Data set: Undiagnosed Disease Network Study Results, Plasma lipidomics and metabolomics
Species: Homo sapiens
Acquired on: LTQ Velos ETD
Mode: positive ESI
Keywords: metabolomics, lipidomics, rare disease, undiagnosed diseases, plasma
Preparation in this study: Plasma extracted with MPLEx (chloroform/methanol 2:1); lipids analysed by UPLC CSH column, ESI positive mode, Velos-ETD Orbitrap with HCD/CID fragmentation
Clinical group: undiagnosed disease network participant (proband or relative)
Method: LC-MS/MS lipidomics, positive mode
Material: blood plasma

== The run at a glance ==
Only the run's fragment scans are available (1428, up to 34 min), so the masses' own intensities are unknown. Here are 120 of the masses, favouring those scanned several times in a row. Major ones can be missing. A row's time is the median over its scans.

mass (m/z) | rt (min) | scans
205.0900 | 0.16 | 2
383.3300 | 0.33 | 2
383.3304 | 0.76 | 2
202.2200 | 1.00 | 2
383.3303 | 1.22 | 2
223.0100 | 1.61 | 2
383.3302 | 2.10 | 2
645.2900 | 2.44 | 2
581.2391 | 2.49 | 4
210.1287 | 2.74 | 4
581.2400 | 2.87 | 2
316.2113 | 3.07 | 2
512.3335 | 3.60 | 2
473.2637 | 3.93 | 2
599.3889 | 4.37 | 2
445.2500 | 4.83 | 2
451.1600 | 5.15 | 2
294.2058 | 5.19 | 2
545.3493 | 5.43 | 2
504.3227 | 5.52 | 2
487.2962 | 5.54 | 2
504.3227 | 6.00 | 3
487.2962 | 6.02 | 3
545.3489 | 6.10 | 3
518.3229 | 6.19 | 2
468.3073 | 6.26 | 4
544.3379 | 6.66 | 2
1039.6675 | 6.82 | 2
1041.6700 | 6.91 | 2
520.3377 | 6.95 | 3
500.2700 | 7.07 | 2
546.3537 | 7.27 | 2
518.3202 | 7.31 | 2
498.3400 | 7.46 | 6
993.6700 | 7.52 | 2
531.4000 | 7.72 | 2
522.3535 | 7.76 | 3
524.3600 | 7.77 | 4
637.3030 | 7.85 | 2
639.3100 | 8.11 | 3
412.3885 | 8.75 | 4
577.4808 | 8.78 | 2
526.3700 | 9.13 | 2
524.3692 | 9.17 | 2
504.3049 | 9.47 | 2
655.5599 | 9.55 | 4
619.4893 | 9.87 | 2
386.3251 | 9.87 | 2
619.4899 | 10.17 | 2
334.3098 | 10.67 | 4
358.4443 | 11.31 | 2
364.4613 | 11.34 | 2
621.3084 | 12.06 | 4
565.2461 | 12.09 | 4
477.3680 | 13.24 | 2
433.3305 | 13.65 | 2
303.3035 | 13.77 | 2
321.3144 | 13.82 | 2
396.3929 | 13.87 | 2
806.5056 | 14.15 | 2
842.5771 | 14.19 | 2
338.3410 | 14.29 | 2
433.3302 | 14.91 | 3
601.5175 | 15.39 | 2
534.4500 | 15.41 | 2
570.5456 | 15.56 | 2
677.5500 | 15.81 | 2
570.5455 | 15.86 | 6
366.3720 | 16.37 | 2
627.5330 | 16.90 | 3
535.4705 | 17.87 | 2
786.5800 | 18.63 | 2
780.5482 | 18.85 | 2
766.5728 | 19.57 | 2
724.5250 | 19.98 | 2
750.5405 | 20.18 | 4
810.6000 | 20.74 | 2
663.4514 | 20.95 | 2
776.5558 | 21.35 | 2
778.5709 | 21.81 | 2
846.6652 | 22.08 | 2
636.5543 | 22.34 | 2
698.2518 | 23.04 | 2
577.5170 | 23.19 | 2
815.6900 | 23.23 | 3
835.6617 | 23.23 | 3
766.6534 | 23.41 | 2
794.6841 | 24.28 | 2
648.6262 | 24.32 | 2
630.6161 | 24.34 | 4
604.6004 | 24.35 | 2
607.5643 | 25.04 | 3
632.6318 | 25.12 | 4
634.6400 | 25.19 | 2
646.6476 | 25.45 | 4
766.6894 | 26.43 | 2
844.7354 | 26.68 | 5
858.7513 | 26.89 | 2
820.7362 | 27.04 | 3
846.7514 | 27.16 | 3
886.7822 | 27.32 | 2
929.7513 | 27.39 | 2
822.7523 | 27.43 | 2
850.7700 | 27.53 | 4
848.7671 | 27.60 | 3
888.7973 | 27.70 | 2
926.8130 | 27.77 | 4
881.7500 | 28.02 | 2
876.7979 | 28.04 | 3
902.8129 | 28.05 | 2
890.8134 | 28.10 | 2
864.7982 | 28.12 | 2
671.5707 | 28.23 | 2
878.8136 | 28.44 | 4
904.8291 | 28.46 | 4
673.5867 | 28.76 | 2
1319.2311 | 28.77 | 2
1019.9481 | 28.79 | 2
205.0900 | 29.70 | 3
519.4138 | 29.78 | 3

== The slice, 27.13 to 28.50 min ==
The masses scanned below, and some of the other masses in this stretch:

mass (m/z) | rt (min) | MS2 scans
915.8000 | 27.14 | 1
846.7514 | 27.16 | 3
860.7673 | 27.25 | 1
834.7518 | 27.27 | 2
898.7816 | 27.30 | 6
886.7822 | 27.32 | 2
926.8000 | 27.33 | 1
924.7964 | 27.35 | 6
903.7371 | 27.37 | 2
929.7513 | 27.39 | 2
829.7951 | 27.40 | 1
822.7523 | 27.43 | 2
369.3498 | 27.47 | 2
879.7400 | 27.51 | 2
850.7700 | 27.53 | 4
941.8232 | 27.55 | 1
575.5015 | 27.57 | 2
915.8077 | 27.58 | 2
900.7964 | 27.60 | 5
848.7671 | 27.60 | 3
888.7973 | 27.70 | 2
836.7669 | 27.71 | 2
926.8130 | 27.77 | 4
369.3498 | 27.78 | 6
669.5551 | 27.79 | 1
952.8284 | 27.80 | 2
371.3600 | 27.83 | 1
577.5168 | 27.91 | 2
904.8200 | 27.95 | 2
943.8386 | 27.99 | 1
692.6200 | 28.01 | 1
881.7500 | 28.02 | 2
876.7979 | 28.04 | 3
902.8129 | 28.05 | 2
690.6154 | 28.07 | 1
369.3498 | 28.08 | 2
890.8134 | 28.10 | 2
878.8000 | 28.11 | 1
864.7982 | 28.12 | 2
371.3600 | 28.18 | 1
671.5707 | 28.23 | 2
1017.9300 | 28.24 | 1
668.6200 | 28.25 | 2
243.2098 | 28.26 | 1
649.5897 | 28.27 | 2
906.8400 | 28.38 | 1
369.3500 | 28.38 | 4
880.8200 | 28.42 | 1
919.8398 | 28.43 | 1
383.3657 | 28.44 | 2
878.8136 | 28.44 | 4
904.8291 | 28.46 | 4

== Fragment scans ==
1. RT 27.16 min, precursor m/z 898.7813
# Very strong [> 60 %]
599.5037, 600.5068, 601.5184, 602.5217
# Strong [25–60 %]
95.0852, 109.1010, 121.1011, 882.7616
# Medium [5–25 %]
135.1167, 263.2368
triacylglycerol; TG 54:5; C57H100O6; [M+NH4]+.
Annotated peaks: 601.5184 C39H69O4+; 599.5037 C39H67O4+; 263.2368 C18H31O+; 135.1167 C10H15+; 121.1011 C9H13+; 109.1010 C8H13+; 95.0852 C7H11+

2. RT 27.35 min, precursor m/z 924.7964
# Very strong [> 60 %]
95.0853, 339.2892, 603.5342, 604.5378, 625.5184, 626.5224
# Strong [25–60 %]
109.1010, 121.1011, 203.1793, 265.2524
Lipid: TG 56:6 (C59H102O6, [M+NH4]+). Only the total of carbons and double bonds is known.
Annotated peaks: 625.5184 C41H69O4+; 603.5342 C39H71O4+; 339.2892 C21H39O3+; 265.2524 C18H33O+; 203.1793 C15H23+; 121.1011 C9H13+; 109.1010 C8H13+; 95.0853 C7H11+

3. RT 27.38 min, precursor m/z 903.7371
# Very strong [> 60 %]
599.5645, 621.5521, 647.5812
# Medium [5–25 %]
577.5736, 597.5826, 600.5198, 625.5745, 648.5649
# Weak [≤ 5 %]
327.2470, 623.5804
This mass peaks at the same time as that of scan 1, and together they fit one molecule, C57H100O6, as [M+NH4]+ there and [M+Na]+ here. So this ion is probably C57H100NaO6+.

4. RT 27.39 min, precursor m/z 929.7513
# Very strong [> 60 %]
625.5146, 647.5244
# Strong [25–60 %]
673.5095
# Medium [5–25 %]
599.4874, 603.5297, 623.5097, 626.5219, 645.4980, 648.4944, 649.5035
Comes out with scan 2, and together they fit one molecule, C59H102O6, as [M+NH4]+ there and [M+Na]+ here. The ion is then C59H102NaO6+.
Annotated peaks: 625.5146 C39H70NaO4+; 603.5297 C37H72NaO4+

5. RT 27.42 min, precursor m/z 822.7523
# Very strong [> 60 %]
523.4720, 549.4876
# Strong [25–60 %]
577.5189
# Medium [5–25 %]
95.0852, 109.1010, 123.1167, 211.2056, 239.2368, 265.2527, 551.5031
Level 3: TG 48:1 | C51H96O6 | [M+NH4]+. Only the total of carbons and double bonds is known.
Annotated peaks: 577.5189 C37H69O4+; 551.5031 C35H67O4+; 549.4876 C35H65O4+; 523.4720 C33H63O4+; 265.2527 C18H33O+; 239.2368 C16H31O+; 211.2056 C14H27O+; 123.1167 C9H15+; 109.1010 C8H13+; 95.0852 C7H11+

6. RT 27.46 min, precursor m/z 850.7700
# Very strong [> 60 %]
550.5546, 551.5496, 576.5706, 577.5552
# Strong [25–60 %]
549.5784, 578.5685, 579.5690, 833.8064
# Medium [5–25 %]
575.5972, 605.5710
Best ion formula, uncertain: C53H102NO6+. The selected precursor is its M+2 isotope peak. (p = 0.61)

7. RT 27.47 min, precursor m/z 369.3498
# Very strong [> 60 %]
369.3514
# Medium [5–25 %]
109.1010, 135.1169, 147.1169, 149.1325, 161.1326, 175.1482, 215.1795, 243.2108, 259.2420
Ion formula C27H45+; adduct and structure open. (p = 1.00).
Annotated peaks: 369.3514 C27H45+ precursor; 259.2420 C19H31+ loss of C8H14; 243.2108 C18H27+ loss of C9H18; 215.1795 C16H23+ loss of C11H22; 175.1482 C13H19+ loss of C14H26; 161.1326 C12H17+; 149.1325 C11H17+; 147.1169 C11H15+; 135.1169 C10H15+; 109.1010 C8H13+

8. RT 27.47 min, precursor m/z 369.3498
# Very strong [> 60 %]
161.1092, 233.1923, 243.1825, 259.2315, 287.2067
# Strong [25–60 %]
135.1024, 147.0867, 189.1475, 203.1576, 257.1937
Ion formula C27H45+; adduct and structure open. A better scan would help confirm this. Much of the strong signal is not assigned to this ion.

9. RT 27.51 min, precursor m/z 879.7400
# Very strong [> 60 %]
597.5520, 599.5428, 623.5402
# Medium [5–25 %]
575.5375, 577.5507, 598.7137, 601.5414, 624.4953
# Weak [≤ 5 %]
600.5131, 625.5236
Ion formula C55H100NaO6+; adduct and structure open. A better scan would help confirm this.

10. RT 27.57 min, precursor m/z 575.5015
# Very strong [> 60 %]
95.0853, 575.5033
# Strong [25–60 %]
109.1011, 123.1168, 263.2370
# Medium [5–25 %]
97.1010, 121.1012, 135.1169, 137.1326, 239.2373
Ion formula C37H67O4+; adduct and structure open. (p = 0.99).
Annotated peaks: 575.5033 C37H67O4+ precursor; 263.2370 C18H31O+; 239.2373 C16H31O+; 137.1326 C10H17+; 135.1169 C10H15+; 123.1168 C9H15+; 121.1012 C9H13+; 109.1011 C8H13+; 97.1010 C7H13+; 95.0853 C7H11+

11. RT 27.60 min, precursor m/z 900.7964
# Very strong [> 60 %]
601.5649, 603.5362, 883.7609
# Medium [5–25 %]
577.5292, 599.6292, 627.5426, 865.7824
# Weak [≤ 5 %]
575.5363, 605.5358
Ion formula C57H106NO6+; adduct and structure open. (p = 1.00).
Annotated peaks: 603.5362 C39H71O4+

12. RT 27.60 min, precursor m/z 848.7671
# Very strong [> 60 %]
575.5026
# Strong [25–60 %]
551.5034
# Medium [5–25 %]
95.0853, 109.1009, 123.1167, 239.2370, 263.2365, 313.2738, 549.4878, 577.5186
Level 3: TG 50:2 | C53H98O6 | [M+NH4]+. Sum composition; the individual chains are not resolved.
Annotated peaks: 577.5186 C37H69O4+; 575.5026 C37H67O4+; 551.5034 C35H67O4+; 549.4878 C35H65O4+; 313.2738 C19H37O3+; 263.2365 C18H31O+; 239.2370 C16H31O+; 123.1167 C9H15+; 109.1009 C8H13+; 95.0853 C7H11+

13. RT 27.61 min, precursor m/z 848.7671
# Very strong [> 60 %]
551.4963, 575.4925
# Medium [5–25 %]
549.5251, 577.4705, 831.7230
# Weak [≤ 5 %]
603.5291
Ion formula C53H102NO6+; adduct and structure open. (p = 0.98).
Annotated peaks: 577.4705 C35H63NO5+•; 575.4925 C36H65NO4+•; 549.5251 C36H69O3+

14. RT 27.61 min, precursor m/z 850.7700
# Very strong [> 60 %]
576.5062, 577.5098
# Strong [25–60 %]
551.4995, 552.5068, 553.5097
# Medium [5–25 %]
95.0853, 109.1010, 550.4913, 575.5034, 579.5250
Best ion formula, uncertain: C53H102NO6+. The selected precursor is its M+2 isotope peak.

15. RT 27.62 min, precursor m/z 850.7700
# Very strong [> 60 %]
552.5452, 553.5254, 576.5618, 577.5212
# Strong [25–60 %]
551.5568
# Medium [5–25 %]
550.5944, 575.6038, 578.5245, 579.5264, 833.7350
Best ion formula, uncertain: C53H102NO6+. The selected precursor is its M+2 isotope peak.

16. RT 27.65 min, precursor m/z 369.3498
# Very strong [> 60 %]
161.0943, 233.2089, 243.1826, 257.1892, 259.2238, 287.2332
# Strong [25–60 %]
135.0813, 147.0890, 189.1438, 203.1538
Ion formula C27H45+; adduct and structure open. A better scan would help confirm this. Much of the strong signal is not assigned to this ion.

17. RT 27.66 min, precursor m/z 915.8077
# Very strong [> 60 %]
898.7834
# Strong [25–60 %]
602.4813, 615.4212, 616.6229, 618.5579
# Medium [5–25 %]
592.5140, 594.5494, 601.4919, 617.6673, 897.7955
Best ion formula, uncertain: C57H107N2O6+. This ion alone may not settle the call.

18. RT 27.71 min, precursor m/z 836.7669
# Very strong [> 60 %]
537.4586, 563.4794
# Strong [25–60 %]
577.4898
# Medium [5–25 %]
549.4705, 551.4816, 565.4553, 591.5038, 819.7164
Ion formula C52H102NO6+; adduct and structure open. A better scan would help confirm this. Much of the strong signal is not assigned to this ion.

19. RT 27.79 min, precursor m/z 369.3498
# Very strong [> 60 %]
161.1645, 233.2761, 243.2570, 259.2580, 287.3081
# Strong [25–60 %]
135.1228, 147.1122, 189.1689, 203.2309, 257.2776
Ion formula C27H45+; adduct and structure open. A better scan would help confirm this. Much of the strong signal is not assigned to this ion.

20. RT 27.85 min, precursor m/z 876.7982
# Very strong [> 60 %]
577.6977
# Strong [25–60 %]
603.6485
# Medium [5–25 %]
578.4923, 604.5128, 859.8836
Best ion formula, uncertain: C55H106NO6+. A better scan would help confirm this.

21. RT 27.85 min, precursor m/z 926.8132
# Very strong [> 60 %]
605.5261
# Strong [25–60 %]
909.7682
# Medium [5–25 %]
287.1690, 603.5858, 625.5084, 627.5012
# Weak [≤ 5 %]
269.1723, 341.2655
Ion formula C59H108NO6+; adduct and structure open. Much of the strong signal is not assigned to this ion.

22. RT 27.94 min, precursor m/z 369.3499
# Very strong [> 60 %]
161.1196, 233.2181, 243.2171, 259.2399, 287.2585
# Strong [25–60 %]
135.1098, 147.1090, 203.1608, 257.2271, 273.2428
Best ion formula, uncertain: C27H45+. A better scan would help confirm this. Much of the strong signal is not assigned to this ion.

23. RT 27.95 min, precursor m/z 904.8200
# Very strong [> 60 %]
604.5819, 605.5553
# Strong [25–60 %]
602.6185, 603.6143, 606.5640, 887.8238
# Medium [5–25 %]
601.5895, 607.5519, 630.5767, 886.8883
Ion formula C57H108NO6+; adduct and structure open. The selected precursor is its M+2 isotope peak.

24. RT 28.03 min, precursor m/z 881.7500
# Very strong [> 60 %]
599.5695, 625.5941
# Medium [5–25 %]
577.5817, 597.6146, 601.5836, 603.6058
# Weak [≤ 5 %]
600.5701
Best ion formula, uncertain: C55H102NaO6+. This ion alone may not settle the call.

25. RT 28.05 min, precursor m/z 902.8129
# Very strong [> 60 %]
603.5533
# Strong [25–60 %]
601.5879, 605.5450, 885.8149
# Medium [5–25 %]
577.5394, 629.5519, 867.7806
Ion formula C57H108NO6+; adduct and structure open. A better scan would help confirm this. (p = 0.98).
Annotated peaks: 885.8149 C57H107NO5+•; 867.7806 C57H103O5+ loss of H2O + NH3; 629.5519 C41H73O4+; 603.5533 C36H75O6+

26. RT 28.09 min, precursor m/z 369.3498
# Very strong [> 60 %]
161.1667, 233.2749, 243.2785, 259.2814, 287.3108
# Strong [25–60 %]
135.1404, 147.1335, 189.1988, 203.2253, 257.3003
Ion formula C27H45+; adduct and structure open. A better scan would help confirm this. Much of the strong signal is not assigned to this ion.

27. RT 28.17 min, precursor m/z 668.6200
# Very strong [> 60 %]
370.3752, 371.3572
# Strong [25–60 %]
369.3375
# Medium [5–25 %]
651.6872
Best ion formula, uncertain: C41H82NO5+. A better scan would help confirm this.

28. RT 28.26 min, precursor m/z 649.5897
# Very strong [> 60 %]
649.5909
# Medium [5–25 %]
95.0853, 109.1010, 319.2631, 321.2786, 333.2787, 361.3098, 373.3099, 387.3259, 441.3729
A weak lead: CE 18:2, C45H76O2, [M+H]+. (p = 0.51).
Annotated peaks: 649.5909 C45H77O2+ precursor; 441.3729 C30H49O2+; 387.3259 C26H43O2+; 373.3099 C25H41O2+; 361.3098 C24H41O2+; 333.2787 C22H37O2+; 321.2786 C21H37O2+; 319.2631 C21H35O2+; 109.1010 C8H13+; 95.0853 C7H11+

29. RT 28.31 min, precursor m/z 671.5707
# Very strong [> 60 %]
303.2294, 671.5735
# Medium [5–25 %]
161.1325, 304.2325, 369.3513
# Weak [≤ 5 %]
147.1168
Elutes with scan 28, and together they fit one molecule, C45H76O2, as [M+H]+ there and [M+Na]+ here. [M+Na]+ of C45H76O2. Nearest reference: CE 18:2; the fit is partial. Double-bond position and branching are not determined.
Annotated peaks: 671.5735 C45H76NaO2+ precursor; 369.3513 C27H45+; 303.2294 C18H32NaO2+; 161.1325 C12H17+

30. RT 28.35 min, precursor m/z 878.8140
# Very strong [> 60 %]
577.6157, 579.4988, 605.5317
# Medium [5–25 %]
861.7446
Best ion formula, uncertain: C55H108NO6+. A better scan would help confirm this. (p = 0.74).
Annotated peaks: 579.4988 C36H67O5+

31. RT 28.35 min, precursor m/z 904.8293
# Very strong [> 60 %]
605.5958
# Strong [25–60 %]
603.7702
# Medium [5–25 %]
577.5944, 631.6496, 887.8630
Best ion formula, uncertain: C57H110NO6+. A better scan would help confirm this.

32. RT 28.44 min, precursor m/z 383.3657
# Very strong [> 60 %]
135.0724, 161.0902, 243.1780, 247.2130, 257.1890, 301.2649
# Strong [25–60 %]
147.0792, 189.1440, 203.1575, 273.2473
Ion formula C28H47+; adduct and structure open. A better scan would help confirm this. Much of the strong signal is not assigned to this ion.

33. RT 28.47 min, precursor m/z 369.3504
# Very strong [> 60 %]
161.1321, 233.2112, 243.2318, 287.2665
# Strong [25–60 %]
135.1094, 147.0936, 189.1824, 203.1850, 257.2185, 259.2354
Best ion formula, uncertain: C27H45+. A better scan would help confirm this. Much of the strong signal is not assigned to this ion.

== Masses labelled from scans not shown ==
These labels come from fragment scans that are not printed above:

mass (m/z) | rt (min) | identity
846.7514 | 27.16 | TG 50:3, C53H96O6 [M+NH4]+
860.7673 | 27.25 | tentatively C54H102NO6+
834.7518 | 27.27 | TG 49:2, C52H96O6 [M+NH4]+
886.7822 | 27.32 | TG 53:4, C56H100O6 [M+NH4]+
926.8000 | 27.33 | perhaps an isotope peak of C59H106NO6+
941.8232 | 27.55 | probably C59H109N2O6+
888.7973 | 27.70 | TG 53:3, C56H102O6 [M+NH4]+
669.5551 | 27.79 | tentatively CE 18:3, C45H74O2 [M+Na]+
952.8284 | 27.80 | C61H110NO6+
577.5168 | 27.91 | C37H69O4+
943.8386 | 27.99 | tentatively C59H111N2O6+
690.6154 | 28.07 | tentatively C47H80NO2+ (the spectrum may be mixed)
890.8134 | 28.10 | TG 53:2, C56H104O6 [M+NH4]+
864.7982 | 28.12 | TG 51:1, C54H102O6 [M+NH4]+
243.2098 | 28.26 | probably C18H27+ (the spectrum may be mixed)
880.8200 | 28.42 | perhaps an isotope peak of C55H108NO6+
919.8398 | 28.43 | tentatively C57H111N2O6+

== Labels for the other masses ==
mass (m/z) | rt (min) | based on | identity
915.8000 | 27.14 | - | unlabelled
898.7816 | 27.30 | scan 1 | TG 54:5, C57H100O6 [M+NH4]+
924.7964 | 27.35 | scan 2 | TG 56:6, C59H102O6 [M+NH4]+
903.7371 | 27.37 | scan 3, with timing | probably [M+Na]+ of the molecule that gives 898.7816 (TG 54:5)
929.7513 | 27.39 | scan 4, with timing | probably [M+Na]+ of the molecule that gives 924.7964 (TG 56:6)
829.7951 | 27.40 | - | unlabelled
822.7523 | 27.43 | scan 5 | TG 48:1, C51H96O6 [M+NH4]+
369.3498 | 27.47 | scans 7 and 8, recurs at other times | C27H45+ (perhaps background, or a peak's tail)
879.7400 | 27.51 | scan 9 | probably C55H100NaO6+
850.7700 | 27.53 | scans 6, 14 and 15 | perhaps an isotope peak of C53H102NO6+
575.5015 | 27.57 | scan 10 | C37H67O4+
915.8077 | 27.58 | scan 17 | tentatively C57H107N2O6+
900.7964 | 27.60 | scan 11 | C57H106NO6+
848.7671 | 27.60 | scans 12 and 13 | TG 50:2, C53H98O6 [M+NH4]+
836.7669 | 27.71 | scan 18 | probably C52H102NO6+ (the spectrum may be mixed)
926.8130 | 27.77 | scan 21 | probably C59H108NO6+ (the spectrum may be mixed)
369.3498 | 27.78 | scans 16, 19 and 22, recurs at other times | probably C27H45+ (the spectrum may be mixed) (perhaps background, or a peak's tail)
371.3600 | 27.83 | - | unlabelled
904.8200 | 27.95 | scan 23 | perhaps an isotope peak of C57H108NO6+
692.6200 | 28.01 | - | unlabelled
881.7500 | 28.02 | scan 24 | tentatively C55H102NaO6+
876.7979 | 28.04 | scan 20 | tentatively C55H106NO6+
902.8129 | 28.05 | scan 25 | probably C57H108NO6+
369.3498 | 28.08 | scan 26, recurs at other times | probably C27H45+ (the spectrum may be mixed) (perhaps background, or a peak's tail)
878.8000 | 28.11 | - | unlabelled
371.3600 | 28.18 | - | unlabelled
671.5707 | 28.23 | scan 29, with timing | probably [M+Na]+ of the molecule that gives 649.5897 (tentatively CE 18:2)
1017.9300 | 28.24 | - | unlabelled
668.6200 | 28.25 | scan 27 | tentatively C41H82NO5+
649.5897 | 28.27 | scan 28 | tentatively CE 18:2, C45H76O2 [M+H]+
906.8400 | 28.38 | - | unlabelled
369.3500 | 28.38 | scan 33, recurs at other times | tentatively C27H45+ (the spectrum may be mixed) (perhaps background, or a peak's tail)
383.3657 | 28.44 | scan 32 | probably C28H47+ (the spectrum may be mixed)
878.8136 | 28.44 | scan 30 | tentatively C55H108NO6+
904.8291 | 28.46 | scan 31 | tentatively C57H110NO6+

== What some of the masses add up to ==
- At 27.30 min, 2 masses probably come from one molecule, TG 54:5 (C57H100O6): 898.7816 [M+NH4]+ and 903.7371 [M+Na]+.
- At 27.35 min, 2 masses probably come from one molecule, TG 56:6 (C59H102O6): 924.7964 [M+NH4]+ and 929.7513 [M+Na]+.
- At 28.27 min, 2 masses probably come from one molecule, tentatively CE 18:2 (C45H76O2): 649.5897 [M+H]+ and 671.5707 [M+Na]+.